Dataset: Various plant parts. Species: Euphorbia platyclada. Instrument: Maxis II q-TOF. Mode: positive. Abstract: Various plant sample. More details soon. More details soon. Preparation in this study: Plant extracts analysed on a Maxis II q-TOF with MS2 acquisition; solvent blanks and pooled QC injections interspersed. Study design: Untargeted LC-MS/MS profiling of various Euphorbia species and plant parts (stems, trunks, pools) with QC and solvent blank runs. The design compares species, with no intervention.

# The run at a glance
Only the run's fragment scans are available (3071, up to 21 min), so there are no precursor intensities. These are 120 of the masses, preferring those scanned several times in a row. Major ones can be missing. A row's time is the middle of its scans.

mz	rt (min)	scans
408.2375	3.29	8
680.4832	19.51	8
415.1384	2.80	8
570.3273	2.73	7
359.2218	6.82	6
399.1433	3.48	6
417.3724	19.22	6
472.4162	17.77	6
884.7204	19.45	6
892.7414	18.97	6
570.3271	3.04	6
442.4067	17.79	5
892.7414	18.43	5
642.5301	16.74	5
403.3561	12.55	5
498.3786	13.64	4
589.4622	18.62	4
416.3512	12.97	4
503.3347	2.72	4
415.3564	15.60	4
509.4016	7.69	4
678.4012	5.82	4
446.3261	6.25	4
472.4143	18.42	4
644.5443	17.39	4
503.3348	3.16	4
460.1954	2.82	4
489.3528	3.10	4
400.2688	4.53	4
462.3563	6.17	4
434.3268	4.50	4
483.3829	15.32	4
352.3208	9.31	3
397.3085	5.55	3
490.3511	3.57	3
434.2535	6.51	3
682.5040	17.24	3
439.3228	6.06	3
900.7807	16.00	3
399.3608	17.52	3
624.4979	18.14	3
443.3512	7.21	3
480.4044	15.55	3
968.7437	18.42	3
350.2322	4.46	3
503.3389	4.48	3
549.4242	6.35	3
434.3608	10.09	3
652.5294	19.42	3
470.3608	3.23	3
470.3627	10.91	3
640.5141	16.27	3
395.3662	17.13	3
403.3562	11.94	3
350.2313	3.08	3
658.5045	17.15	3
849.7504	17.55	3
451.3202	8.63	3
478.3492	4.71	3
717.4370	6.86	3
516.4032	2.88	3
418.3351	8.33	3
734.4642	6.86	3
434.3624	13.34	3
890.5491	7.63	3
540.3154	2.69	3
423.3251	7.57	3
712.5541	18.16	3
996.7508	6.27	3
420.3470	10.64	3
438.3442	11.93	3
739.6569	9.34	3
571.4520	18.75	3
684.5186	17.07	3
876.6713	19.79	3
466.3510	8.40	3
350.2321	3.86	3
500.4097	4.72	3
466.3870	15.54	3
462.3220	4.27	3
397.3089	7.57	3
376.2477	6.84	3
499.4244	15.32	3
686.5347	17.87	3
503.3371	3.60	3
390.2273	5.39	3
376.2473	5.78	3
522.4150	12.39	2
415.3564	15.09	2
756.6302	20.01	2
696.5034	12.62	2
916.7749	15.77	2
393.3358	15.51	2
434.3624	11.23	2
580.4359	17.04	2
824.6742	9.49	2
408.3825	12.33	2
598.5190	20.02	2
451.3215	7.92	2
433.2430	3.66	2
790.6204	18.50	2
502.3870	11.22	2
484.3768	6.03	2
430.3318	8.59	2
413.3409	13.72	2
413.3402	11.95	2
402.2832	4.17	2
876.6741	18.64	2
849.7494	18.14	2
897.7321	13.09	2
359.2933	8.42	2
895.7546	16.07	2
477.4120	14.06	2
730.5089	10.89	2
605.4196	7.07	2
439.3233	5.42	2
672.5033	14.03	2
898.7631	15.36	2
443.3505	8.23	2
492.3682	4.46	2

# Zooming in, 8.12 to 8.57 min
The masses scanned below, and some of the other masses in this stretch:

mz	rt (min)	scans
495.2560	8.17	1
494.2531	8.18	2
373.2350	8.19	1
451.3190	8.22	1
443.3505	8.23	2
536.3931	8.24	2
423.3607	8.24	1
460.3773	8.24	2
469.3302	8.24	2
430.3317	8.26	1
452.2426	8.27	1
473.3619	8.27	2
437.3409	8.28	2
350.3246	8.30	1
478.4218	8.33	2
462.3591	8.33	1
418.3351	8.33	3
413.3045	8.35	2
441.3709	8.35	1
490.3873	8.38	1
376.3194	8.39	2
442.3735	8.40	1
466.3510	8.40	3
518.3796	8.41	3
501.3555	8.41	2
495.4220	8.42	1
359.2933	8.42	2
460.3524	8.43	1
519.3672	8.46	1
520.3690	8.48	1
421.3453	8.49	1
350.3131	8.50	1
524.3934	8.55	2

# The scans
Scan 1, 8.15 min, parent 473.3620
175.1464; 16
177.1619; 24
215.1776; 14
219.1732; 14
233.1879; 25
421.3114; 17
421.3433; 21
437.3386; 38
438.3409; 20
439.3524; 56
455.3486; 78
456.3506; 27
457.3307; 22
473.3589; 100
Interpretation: Composition C30H49O4+; not identified further. Another ion of the same compound would help confirm this. Confidence 0.96.
Fragment ions:
175.1464 C13H19+
215.1776 C16H23+
219.1732 C15H23O+
233.1879 C16H25O+
421.3114 C29H41O2+
437.3386 C30H45O2+ (2 H2O lost)
455.3486 C30H47O3+ (H2O lost)
457.3307 C29H45O4+ (CH4 lost)
473.3589 C30H49O4+ precursor

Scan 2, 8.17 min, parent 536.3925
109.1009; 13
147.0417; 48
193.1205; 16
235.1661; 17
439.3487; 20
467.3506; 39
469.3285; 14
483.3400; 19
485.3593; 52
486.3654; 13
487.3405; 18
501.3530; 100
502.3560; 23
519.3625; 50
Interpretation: Ion formula probably C31H54NO6+. Confidence 0.54.
Fragment ions:
109.1009 C8H13+
193.1205 C12H17O2+
235.1661 C15H23O2+
469.3285 C30H45O4+
487.3405 C30H47O5+
501.3530 C31H49O5+ (H2O + NH3 lost)
519.3625 C31H51O6+ (NH3 lost)

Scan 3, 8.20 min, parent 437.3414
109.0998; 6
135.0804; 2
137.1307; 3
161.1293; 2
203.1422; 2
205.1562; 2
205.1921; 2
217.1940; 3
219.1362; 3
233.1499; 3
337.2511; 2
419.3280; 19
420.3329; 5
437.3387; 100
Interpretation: Ion formula probably C30H45O2+. This scan alone may not settle the call. Confidence 0.75.
Fragment ions:
109.0998 C8H13+
135.0804 C9H11O+
203.1422 C14H19O+
205.1562 C14H21O+
219.1362 C14H19O2+
337.2511 C24H33O+ (C6H12O lost)
419.3280 C30H43O+ (H2O lost)
437.3387 C30H45O2+ precursor

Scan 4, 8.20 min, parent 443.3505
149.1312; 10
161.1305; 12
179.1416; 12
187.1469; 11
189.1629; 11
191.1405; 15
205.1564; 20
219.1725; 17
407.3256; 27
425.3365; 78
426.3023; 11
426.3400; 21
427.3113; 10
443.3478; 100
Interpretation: Ion C29H47O3+, likely [M+H]+ of C29H46O3; structure open. Confidence 0.93.
Fragment ions:
179.1416 C12H19O+
187.1469 C14H19+
191.1405 C13H19O+
205.1564 C14H21O+
219.1725 C15H23O+
407.3256 C29H43O+ (2 H2O lost)
425.3365 C29H45O2+ (H2O lost)
443.3478 C29H47O3+ precursor

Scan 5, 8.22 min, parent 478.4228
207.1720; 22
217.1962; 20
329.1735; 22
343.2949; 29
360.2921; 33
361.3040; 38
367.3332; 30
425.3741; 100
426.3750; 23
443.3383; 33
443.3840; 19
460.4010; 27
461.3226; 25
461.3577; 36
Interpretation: Ion formula probably C30H56NO3+. Much of the strong signal is not assigned to this ion.

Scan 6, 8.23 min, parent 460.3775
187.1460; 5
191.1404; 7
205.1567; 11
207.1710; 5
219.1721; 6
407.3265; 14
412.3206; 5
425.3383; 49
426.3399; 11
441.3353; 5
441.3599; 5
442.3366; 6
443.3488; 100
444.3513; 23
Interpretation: Composition C29H50NO3+; not identified further. Confidence 1.00.
Fragment ions:
187.1460 C14H19+
191.1404 C13H19O+
205.1567 C14H21O+
219.1721 C15H23O+
407.3265 C29H43O+ (2 H2O + NH3 lost)
412.3206 C27H42NO2+
425.3383 C29H45O2+ (H2O + NH3 lost)
443.3488 C29H47O3+ (NH3 lost)

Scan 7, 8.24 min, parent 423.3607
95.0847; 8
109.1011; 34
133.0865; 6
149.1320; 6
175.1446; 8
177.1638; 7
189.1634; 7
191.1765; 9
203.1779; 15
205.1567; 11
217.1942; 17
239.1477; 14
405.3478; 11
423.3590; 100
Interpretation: Composition C30H47O+; not identified further. Confidence 1.00. Likely class: Prenol lipids.
Fragment ions:
95.0847 C7H11+
109.1011 C8H13+
205.1567 C14H21O+
405.3478 C30H45+ (H2O lost)
423.3590 C30H47O+ precursor

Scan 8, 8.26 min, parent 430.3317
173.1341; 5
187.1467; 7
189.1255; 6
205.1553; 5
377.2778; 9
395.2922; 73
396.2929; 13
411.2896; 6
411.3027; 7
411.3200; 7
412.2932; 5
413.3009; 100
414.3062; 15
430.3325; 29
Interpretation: Ion C27H44NO3+, likely [M+NH4]+ of C27H40O3; structure open. Confidence 0.96.
Fragment ions:
173.1341 C13H17+
187.1467 C14H19+
189.1255 C13H17O+
395.2922 C27H39O2+ (H2O + NH3 lost)
413.3009 C27H41O3+ (NH3 lost)
430.3325 C27H44NO3+ precursor

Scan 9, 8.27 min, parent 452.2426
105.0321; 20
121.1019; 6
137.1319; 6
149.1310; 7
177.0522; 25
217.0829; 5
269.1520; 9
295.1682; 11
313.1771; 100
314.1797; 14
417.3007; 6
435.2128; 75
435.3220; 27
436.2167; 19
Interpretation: Ion formula probably C27H34NO5+. Confidence 0.54.
Fragment ions:
105.0321 C7H5O+
177.0522 C10H9O3+
217.0829 C13H13O3+
269.1520 C18H21O2+ (C9H13NO3 lost)
295.1682 C20H23O2+ (C7H11NO3 lost)
313.1771 C20H25O3+ (C7H9NO2 lost)
435.2128 C27H31O5+ (NH3 lost)

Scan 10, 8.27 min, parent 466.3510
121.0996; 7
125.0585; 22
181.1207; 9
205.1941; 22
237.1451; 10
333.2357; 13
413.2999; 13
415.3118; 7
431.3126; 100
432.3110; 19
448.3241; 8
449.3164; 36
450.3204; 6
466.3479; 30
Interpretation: Ion formula probably C27H48NO5+. Confidence 0.57.
Fragment ions:
125.0585 C7H9O2+
181.1207 C11H17O2+
413.2999 C27H41O3+ (2 H2O + NH3 lost)
431.3126 C27H43O4+ (H2O + NH3 lost)
432.3110 C26H42NO4+
466.3479 C27H48NO5+ precursor

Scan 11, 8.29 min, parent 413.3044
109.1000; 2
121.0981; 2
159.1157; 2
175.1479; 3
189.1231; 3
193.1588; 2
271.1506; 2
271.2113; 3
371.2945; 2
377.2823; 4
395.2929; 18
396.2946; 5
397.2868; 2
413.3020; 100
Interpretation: Ion formula probably C27H41O3+. Confidence 0.86.
Fragment ions:
109.1000 C8H13+
159.1157 C12H15+
175.1479 C13H19+
193.1588 C13H21O+
371.2945 C25H39O2+ (C2H2O lost)
377.2823 C27H37O+ (2 H2O lost)
395.2929 C27H39O2+ (H2O lost)
413.3020 C27H41O3+ precursor

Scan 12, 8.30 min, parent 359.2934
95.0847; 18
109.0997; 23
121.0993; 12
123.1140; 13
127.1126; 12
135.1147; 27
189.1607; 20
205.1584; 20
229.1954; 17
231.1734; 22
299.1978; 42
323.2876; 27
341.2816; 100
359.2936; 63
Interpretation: Composition C24H39O2+; not identified further. Confidence 1.00.
Fragment ions:
95.0847 C7H11+
109.0997 C8H13+
127.1126 C8H15O+
135.1147 C10H15+
205.1584 C14H21O+ (C10H18O lost)
229.1954 C17H25+ (C7H14O2 lost)
231.1734 C16H23O+ (C8H16O lost)
341.2816 C24H37O+ (H2O lost)
359.2936 C24H39O2+ precursor

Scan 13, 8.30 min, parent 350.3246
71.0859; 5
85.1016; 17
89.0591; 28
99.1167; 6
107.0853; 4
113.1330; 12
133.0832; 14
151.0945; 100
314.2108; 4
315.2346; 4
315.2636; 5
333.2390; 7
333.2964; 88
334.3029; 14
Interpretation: Tentatively 2-[2-(2-tridecoxyethoxy)ethoxy]ethanol, CCCCCCCCCCCCCOCCOCCOCCO or a related isomer (C19H40O4, [M+NH4]+). Confidence 0.52.
Fragment ions:
71.0859 C5H11+
85.1016 C6H13+
99.1167 C7H15+
113.1330 C8H17+
151.0945 C6H15O4+ (C13H29N lost)
333.2964 C19H41O4+ (NH3 lost)
Structure candidates for C19H40O4 [M+NH4]+, most likely first:
2-[2-(2-tridecoxyethoxy)ethoxy]ethanol, CCCCCCCCCCCCCOCCOCCOCCO 30%
something else 70%

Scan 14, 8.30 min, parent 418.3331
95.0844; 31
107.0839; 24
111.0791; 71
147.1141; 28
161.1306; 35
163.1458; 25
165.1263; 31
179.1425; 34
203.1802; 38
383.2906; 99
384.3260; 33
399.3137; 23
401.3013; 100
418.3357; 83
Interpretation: Ion formula probably C26H44NO3+. Confidence 0.79.
Fragment ions:
95.0844 C7H11+
107.0839 C8H11+
111.0791 C7H11O+
165.1263 C11H17O+
179.1425 C12H19O+
383.2906 C26H39O2+ (H2O + NH3 lost)
401.3013 C26H41O3+ (NH3 lost)
418.3357 C26H44NO3+ precursor

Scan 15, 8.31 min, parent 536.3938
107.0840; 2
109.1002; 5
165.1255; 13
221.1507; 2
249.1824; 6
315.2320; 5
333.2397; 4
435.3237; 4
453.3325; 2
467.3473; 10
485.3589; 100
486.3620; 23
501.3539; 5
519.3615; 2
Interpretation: Ion formula probably C31H54NO6+. This scan alone may not settle the call.

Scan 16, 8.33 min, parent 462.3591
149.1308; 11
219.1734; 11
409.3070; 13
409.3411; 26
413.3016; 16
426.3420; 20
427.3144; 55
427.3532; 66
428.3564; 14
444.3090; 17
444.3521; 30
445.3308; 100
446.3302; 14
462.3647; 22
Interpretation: Ion formula probably C28H48NO4+.

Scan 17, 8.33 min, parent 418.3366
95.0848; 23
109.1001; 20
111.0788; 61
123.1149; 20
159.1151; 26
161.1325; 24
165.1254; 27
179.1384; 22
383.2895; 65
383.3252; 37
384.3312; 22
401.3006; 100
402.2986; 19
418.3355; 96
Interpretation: Ion formula probably C26H44NO3+. This scan alone may not settle the call. Confidence 0.77.
Fragment ions:
95.0848 C7H11+
109.1001 C8H13+
111.0788 C7H11O+
123.1149 C9H15+
159.1151 C12H15+
165.1254 C11H17O+
383.2895 C26H39O2+ (H2O + NH3 lost)
401.3006 C26H41O3+ (NH3 lost)
402.2986 C25H40NO3+ (CH4 lost)
418.3355 C26H44NO3+ precursor

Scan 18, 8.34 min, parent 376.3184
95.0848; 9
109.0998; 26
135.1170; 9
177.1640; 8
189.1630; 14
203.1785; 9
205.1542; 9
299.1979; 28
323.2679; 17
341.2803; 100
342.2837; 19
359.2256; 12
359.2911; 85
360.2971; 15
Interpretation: Ion C24H42NO2+, likely [M+NH4]+ of C24H38O2; structure open. Confidence 0.90.
Fragment ions:
95.0848 C7H11+
109.0998 C8H13+
135.1170 C10H15+
341.2803 C24H37O+ (H2O + NH3 lost)
359.2911 C24H39O2+ (NH3 lost)

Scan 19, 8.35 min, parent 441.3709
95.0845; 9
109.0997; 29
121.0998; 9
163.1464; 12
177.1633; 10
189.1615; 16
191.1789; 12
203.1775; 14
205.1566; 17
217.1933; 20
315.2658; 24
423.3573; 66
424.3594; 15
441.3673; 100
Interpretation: Composition C30H49O2+; not identified further. Confidence 1.00.
Fragment ions:
95.0845 C7H11+
109.0997 C8H13+
163.1464 C12H19+
205.1566 C14H21O+
315.2658 C22H35O+ (C8H14O lost)
423.3573 C30H47O+ (H2O lost)
441.3673 C30H49O2+ precursor

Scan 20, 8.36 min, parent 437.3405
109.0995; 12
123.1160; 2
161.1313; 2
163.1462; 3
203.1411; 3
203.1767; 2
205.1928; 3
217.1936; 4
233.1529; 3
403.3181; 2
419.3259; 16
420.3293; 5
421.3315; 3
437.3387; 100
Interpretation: Ion formula probably C30H45O2+. Confidence 0.77.
Fragment ions:
109.0995 C8H13+
123.1160 C9H15+
163.1462 C12H19+
203.1411 C14H19O+
233.1529 C15H21O2+
419.3259 C30H43O+ (H2O lost)
437.3387 C30H45O2+ precursor

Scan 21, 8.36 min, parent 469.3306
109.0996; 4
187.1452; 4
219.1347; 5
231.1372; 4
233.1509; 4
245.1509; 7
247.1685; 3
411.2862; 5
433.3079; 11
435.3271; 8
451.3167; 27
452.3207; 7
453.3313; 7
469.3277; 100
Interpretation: Composition C30H45O4+; not identified further. Confidence 0.98.
Fragment ions:
109.0996 C8H13+
231.1372 C15H19O2+
233.1509 C15H21O2+
245.1509 C16H21O2+
247.1685 C16H23O2+
411.2862 C27H39O3+ (C3H6O lost)
433.3079 C30H41O2+ (2 H2O lost)
451.3167 C30H43O3+ (H2O lost)
469.3277 C30H45O4+ precursor

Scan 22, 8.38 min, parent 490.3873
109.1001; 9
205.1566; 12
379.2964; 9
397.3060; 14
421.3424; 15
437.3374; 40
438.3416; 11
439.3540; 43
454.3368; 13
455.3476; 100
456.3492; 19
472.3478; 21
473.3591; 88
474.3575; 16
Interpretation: Ion C30H52NO4+, likely [M+NH4]+ of C30H48O4; structure open. Confidence 0.97.
Fragment ions:
109.1001 C8H13+
205.1566 C14H21O+
379.2964 C27H39O+
397.3060 C27H41O2+
437.3374 C30H45O2+ (2 H2O + NH3 lost)
455.3476 C30H47O3+ (H2O + NH3 lost)
473.3591 C30H49O4+ (NH3 lost)
474.3575 C29H48NO4+ (CH4 lost)

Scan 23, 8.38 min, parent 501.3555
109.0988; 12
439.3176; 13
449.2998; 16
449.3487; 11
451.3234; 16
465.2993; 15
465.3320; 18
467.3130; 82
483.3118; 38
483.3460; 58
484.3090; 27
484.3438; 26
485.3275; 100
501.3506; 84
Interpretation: Ion formula probably C31H49O5+. This scan alone may not settle the call. Confidence 0.77.
Fragment ions:
439.3176 C29H43O3+ (C2H6O2 lost)
449.2998 C30H41O3+
451.3234 C30H43O3+
465.3320 C31H45O3+ (2 H2O lost)
467.3130 C30H43O4+
483.3460 C31H47O4+ (H2O lost)
485.3275 C30H45O5+ (CH4 lost)
501.3506 C31H49O5+ precursor

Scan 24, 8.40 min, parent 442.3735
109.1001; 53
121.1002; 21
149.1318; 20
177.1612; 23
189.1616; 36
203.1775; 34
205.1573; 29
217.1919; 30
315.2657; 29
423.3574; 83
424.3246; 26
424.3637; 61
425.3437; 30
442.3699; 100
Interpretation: Ion C30H49O2+, likely [M+H]+ of C30H48O2; structure open. What was isolated is the M+1 isotope of that ion. Confidence 0.73.

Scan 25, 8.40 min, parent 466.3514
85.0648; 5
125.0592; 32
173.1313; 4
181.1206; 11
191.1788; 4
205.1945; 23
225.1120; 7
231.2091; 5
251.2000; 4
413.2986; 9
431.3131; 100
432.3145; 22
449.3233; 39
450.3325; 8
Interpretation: Ion formula probably C27H48NO5+. Confidence 0.57.
Fragment ions:
85.0648 C5H9O+
125.0592 C7H9O2+
173.1313 C13H17+
181.1206 C11H17O2+
225.1120 C12H17O4+
231.2091 C17H27+
251.2000 C16H27O2+
431.3131 C27H43O4+ (H2O + NH3 lost)
449.3233 C27H45O5+ (NH3 lost)

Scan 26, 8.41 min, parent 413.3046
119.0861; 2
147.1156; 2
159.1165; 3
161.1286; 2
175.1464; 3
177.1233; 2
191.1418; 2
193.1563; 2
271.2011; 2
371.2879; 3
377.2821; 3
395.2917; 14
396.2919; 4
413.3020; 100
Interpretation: Level 3: related to the [M+H-H2O]+ ion of 9-acetyl-17-hydroxy-10,14-dimethyl-20-oxahexacyclo[11.9.0.0<2,10>.0<4,9>.0<14, 19>.0<19,21>]docosane, CC(=O)C12CCCCC1CC1C3CC4OC45CC(O)CCC5(C)C3CCC12C, with +C2H4O (+44.0262 Da). Ion formula C27H41O3+. The formula is firmer than the structure.
Fragment ions:
119.0861 C9H11+
147.1156 C11H15+
159.1165 C12H15+
175.1464 C13H19+
191.1418 C13H19O+
193.1563 C13H21O+
377.2821 C27H37O+ (2 H2O lost)
395.2917 C27H39O2+ (H2O lost)
413.3020 C27H41O3+ precursor

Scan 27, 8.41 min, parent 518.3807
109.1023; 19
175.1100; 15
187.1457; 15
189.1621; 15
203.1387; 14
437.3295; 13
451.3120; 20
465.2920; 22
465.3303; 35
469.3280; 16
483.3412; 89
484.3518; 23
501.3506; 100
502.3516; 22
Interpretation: Candidate ion formulas, none certain: C26H52N3O7+ 0.52; C31H52NO5+ 0.42. Assuming C26H52N3O7+: assigned product ions: 501.3506 C26H49N2O7+, 483.3412 C26H47N2O6+, 469.3280 C25H45N2O6+, 465.3303 C26H45N2O5+, 451.3120 C25H43N2O5+, 203.1387 C9H19N2O3+, 109.1023 C8H13+. Neutral losses: NH3 to 501.3506, H2O + NH3 to 483.3412.

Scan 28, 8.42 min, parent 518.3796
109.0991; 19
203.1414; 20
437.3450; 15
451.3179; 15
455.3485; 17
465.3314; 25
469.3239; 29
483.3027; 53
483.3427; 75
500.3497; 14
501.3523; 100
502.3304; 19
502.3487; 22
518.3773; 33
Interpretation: Neutral losses: NH3 to 501.3523, H2O + NH3 to 483.3427.

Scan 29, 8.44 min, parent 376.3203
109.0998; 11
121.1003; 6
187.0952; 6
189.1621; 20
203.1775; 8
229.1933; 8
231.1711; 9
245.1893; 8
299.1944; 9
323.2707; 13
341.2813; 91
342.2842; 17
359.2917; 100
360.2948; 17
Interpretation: Ion C24H42NO2+, likely [M+NH4]+ of C24H38O2; structure open. Confidence 0.92.
Fragment ions:
109.0998 C8H13+
229.1933 C17H25+ (C7H17NO2 lost)
231.1711 C16H23O+ (C8H19NO lost)
245.1893 C17H25O+ (C7H17NO lost)
323.2707 C24H35+ (2 H2O + NH3 lost)
341.2813 C24H37O+ (H2O + NH3 lost)
359.2917 C24H39O2+ (NH3 lost)

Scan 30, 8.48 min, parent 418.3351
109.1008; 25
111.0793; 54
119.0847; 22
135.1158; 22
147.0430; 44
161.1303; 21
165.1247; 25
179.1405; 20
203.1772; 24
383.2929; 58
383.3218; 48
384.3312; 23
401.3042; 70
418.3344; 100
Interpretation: Candidate ion formulas, none certain: C23H48NO3S+ 0.45; C26H44NO3+ 0.18.

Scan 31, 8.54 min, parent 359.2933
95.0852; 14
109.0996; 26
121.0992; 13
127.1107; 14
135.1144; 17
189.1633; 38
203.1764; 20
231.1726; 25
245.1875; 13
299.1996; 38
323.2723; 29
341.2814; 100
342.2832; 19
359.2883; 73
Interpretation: This mass peaks at the same time as that of scan 18, and the two masses fit one molecule, C24H38O2, as [M+NH4]+ there and [M+H]+ here. Going by this scan only: Neutral losses: H2O to 341.2814, 2 H2O to 323.2723.

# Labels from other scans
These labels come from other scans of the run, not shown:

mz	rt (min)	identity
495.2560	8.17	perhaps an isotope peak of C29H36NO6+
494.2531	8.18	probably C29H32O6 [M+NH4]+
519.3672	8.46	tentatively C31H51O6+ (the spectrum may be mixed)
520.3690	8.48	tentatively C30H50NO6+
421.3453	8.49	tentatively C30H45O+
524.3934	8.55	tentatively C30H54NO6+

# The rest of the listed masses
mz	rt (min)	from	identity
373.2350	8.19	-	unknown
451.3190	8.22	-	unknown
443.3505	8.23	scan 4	probably C29H46O3 [M+H]+
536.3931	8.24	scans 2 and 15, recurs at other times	tentatively C31H54NO6+ (perhaps background, or a peak's tail)
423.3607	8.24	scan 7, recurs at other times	C30H47O+ (perhaps background, or a peak's tail)
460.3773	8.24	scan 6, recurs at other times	C29H50NO3+ (perhaps background, or a peak's tail)
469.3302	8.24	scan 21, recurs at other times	C30H45O4+ (perhaps background, or a peak's tail)
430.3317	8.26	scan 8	probably C27H40O3 [M+NH4]+
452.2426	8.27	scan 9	tentatively C27H34NO5+
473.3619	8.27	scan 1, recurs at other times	probably C30H49O4+ (perhaps background, or a peak's tail)
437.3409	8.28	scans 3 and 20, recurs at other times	tentatively C30H45O2+ (perhaps background, or a peak's tail)
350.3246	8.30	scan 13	tentatively 2-[2-(2-tridecoxyethoxy)ethoxy]ethanol or an isomer, C19H40O4 [M+NH4]+, usually a lab contaminant
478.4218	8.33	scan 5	tentatively C30H56NO3+ (the spectrum may be mixed)
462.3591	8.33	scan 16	tentatively C28H48NO4+
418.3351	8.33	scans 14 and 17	tentatively C26H44NO3+
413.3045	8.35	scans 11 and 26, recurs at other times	tentatively C27H41O3+ (perhaps background, or a peak's tail)
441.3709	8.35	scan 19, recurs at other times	C30H49O2+ (perhaps background, or a peak's tail)
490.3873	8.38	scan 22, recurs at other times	probably C30H48O4 [M+NH4]+ (perhaps background, or a peak's tail)
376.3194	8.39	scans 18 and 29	probably C24H38O2 [M+NH4]+
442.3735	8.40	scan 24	perhaps an isotope peak of C30H49O2+
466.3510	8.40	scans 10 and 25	tentatively C27H48NO5+
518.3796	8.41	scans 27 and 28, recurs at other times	unknown (perhaps background, or a peak's tail)
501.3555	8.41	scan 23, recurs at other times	tentatively C31H49O5+ (perhaps background, or a peak's tail)
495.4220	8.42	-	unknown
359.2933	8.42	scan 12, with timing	probably [M+H]+ of the molecule that gives 376.3194 (C24H38O2)
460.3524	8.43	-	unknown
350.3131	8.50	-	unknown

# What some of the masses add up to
- At 8.39 min, 2 masses probably come from one molecule, C24H38O2: 376.3194 [M+NH4]+ and 359.2933 [M+H]+.